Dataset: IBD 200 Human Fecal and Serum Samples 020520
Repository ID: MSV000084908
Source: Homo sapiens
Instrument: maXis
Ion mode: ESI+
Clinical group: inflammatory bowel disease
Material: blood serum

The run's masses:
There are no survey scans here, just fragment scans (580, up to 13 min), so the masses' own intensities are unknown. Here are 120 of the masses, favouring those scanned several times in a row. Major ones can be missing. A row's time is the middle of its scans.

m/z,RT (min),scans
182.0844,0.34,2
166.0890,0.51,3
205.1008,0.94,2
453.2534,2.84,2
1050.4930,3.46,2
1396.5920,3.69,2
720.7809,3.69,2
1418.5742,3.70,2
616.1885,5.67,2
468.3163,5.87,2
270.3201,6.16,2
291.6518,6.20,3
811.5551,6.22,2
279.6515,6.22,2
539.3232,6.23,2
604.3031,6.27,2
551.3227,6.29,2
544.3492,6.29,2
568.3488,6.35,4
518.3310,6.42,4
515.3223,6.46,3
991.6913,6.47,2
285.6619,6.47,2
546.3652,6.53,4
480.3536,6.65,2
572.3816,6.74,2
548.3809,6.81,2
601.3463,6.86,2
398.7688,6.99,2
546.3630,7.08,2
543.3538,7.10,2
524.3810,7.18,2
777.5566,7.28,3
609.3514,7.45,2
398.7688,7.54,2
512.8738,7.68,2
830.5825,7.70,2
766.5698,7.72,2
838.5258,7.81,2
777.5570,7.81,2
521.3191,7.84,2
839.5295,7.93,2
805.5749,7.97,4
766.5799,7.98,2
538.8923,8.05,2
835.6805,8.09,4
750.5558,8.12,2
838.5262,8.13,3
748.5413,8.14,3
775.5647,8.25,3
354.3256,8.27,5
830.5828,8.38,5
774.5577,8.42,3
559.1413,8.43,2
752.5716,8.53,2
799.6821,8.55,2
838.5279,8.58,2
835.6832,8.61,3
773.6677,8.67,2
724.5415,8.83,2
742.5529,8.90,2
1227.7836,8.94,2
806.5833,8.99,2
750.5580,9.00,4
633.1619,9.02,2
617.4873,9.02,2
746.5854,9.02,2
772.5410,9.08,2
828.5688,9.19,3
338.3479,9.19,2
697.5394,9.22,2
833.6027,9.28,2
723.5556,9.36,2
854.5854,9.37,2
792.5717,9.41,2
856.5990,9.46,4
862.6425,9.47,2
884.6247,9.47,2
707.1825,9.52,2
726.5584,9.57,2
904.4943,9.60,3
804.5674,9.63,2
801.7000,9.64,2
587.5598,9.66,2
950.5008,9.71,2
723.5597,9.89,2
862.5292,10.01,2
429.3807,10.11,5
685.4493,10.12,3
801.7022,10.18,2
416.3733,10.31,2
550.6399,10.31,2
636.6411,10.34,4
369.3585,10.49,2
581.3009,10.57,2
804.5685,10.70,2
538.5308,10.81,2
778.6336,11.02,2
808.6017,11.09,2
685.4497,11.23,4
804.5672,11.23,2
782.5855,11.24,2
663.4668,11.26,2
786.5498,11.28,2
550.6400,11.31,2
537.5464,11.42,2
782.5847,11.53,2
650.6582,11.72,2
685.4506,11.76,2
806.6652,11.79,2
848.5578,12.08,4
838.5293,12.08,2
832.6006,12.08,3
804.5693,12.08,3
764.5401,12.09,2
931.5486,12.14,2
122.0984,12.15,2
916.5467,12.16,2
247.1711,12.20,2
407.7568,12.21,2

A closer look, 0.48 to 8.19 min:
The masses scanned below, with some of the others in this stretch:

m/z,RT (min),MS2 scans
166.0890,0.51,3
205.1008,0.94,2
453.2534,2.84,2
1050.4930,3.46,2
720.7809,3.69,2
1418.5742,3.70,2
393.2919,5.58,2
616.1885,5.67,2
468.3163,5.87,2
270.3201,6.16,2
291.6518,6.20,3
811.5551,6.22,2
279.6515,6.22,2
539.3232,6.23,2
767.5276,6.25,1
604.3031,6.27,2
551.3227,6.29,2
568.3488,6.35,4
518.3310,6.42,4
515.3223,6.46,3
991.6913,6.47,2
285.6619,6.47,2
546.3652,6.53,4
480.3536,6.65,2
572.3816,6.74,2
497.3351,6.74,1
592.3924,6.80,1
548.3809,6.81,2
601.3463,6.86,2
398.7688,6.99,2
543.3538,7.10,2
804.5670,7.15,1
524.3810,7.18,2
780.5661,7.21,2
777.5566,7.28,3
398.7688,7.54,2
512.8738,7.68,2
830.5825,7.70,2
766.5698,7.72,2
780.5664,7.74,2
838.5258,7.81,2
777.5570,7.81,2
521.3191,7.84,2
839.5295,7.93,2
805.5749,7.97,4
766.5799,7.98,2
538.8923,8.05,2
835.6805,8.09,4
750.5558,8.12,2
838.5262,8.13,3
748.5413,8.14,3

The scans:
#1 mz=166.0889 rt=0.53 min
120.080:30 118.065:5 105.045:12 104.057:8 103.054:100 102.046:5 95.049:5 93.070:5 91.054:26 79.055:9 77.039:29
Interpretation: [M+H]+ of C9H11NO2; a weak lead is Phenylalanine, NC(Cc1ccccc1)C(=O)O or something close to it. (p = 0.53).
Ranked candidates for C9H11NO2 [M+H]+:
  Phenylalanine, NC(Cc1ccccc1)C(=O)O, p=36%
  something else, p=64%

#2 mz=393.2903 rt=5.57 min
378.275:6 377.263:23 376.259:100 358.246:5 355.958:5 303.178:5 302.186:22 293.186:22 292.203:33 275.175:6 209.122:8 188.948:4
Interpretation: Tentatively CC(C)(C)C(=O)Nc1cc(NC(=O)C(C)(C)C)cc(NC(=O)C(C)(C)C)c1 (C21H33N3O3, [M+NH4]+). (p = 0.65). Likely class: Benzene and substituted derivatives.
Ranked candidates for C21H33N3O3 [M+NH4]+:
  CC(C)(C)C(=O)Nc1cc(NC(=O)C(C)(C)C)cc(NC(=O)C(C)(C)C)c1, p=65%
  N-[3,5-bis(2-methylbutanoylamino)phenyl]-2-methylbutanamide, CCC(C)C(=O)Nc1cc(NC(=O)C(C)CC)cc(NC(=O)C(C)CC)c1, p=5%
  something else, p=30%

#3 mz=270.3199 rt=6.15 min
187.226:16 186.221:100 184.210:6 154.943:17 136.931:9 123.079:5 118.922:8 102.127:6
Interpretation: Composition C18H40N+; not identified further. (p = 0.98) Likely class: Organonitrogen compounds.

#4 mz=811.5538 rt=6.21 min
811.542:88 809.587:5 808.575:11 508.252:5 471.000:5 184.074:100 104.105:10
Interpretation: C44H80N2O9P+; most likely C44H76NO9P as [M+NH4]+. No structure assigned. (p = 0.72)

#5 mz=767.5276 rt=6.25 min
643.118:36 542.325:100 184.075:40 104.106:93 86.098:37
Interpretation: Best ion formula, uncertain: C42H76N2O8P+. (p = 0.53)

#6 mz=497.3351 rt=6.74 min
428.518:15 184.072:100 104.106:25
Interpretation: Tentatively the lipid SM 18:0;O3 (C23H49N2O7P, [M+H]+). (p = 0.53)

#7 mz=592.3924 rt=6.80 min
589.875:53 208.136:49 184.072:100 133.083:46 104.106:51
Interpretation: Likely the lipid PC 22:1 (C30H59NO8P, [M]+). (p = 0.78)

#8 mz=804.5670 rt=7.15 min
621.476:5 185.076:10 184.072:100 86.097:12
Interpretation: Peaks explained: 621.476 C37H65O7+, 86.097 C5H12N+. Best ion formula, uncertain: C43H83NO10P+. (p = 0.63)

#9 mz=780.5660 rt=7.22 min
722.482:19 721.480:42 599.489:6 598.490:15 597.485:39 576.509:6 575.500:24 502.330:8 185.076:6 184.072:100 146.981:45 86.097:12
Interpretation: Peaks explained: 721.480 C41H70O8P+, 502.330 C26H49NO6P+, 86.097 C5H12N+. Tentatively the lipid PC 36:5 (C44H78NO8P, [M+H]+). (p = 0.58)

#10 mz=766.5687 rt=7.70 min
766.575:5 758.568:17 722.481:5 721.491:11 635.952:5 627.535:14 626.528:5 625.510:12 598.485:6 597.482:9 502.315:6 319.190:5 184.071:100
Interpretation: Peaks explained: 627.535 C41H71O4+, 319.190 C19H27O4+. Composition C44H81NO7P+; not identified further. (p = 0.91) Likely class: Glycerophospholipids.

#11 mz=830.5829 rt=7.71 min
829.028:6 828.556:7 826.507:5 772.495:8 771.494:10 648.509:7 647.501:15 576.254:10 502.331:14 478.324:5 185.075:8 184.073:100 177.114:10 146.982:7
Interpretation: Best ion formula, uncertain: C45H85NO10P+.

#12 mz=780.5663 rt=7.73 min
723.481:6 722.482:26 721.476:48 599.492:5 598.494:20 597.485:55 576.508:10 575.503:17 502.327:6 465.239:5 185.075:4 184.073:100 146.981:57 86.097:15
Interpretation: Tentatively the lipid PC 36:5 (C44H78NO8P, [M+H]+). (p = 0.58)

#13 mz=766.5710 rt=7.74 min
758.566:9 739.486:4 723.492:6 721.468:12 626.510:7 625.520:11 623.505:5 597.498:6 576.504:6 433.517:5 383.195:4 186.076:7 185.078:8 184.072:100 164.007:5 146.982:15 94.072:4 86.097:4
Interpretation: Composition C44H81NO7P+; not identified further. (p = 0.98) Likely class: Glycerophospholipids.

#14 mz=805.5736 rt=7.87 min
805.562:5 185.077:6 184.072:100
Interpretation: Best ion formula, uncertain: C42H82N2O10P+. A better scan would help confirm this. (p = 0.69)

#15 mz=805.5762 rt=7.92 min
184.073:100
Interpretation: Best ion formula, uncertain: C42H82N2O10P+. A better scan would help confirm this. (p = 0.77)

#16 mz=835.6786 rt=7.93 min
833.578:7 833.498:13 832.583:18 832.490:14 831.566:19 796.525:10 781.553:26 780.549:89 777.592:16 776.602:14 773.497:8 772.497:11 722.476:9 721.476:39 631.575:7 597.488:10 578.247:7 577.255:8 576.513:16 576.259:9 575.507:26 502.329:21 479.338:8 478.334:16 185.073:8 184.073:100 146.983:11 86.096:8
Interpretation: Mass differences fit C3H9N to 776.602. Best ion formula, uncertain: C49H92N2O6P+. A better scan would help confirm this. Much of the strong signal is not assigned to this ion.

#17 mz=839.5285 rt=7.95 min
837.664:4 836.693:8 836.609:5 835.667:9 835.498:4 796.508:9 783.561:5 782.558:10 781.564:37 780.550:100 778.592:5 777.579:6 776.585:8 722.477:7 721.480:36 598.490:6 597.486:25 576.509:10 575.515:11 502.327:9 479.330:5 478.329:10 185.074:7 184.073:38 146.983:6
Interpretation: Best ion formula, uncertain: C44H76N2O11P+.

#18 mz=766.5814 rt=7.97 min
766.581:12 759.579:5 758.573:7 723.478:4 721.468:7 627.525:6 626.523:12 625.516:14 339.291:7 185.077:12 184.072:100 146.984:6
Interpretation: Best ion formula, uncertain: C44H81NO7P+. (p = 0.87) Likely class: Glycerophospholipids.

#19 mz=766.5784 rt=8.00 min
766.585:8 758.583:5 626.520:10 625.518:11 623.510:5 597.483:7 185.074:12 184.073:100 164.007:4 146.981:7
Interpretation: Best ion formula, uncertain: C44H81NO7P+. A better scan would help confirm this. (p = 0.69)

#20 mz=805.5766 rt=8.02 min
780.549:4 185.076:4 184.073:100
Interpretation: Best ion formula, uncertain: C42H82N2O10P+. A better scan would help confirm this. (p = 0.65)

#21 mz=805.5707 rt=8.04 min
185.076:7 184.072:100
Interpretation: Best ion formula, uncertain: C42H82N2O10P+. A better scan would help confirm this. (p = 0.70)

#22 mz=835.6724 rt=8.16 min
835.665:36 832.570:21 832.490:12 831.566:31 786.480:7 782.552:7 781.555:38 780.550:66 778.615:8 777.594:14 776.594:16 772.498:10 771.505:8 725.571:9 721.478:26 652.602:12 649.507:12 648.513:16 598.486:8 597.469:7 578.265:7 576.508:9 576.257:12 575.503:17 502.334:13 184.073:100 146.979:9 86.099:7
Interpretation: Mass differences fit C3H9N to 776.594. Best ion formula, uncertain: C47H93N2NaO6P+. A better scan would help confirm this.

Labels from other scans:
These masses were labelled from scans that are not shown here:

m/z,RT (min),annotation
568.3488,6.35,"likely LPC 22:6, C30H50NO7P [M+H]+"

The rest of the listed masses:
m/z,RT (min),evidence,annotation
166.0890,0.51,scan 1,"tentatively Phenylalanine or an isomer, C9H11NO2 [M+H]+"
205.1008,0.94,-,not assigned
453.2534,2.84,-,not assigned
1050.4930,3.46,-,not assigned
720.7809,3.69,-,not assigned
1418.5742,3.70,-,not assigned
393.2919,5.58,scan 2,"tentatively CC(C)(C)C(=O)Nc1cc(NC(=O)C(C)(C)C)cc(NC(=O)C(C)(C)C)c1, C21H33N3O3 [M+NH4]+, usually a lab contaminant"
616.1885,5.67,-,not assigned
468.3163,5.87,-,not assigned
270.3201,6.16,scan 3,C18H40N+
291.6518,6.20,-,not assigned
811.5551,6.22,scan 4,probably C44H76NO9P [M+NH4]+
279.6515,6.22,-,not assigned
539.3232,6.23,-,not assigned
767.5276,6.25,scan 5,tentatively C42H76N2O8P+
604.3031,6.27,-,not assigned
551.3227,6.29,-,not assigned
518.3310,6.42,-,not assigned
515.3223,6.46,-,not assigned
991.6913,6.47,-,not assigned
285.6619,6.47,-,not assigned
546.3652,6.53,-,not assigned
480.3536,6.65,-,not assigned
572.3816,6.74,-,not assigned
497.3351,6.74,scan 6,"tentatively SM 18:0;O3, C23H49N2O7P [M+H]+"
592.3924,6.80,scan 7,"likely PC 22:1, C30H59NO8P [M]+"
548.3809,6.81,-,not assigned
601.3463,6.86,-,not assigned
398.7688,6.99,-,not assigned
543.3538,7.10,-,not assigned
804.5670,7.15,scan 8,tentatively C43H83NO10P+
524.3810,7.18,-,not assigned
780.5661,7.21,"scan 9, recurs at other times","tentatively PC 36:5, C44H78NO8P [M+H]+ (perhaps background, or a peak's tail)"
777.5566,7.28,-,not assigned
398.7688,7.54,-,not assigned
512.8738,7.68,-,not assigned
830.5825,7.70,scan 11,tentatively C45H85NO10P+
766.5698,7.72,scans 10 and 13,C44H81NO7P+
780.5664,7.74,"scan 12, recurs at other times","tentatively PC 36:5, C44H78NO8P [M+H]+ (perhaps background, or a peak's tail)"
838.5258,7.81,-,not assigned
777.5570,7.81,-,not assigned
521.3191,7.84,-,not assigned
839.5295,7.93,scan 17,tentatively C44H76N2O11P+
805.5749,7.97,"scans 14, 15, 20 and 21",tentatively C42H82N2O10P+
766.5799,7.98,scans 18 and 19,tentatively C44H81NO7P+
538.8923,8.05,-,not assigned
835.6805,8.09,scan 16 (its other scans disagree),tentatively C49H92N2O6P+ (the spectrum may be mixed)
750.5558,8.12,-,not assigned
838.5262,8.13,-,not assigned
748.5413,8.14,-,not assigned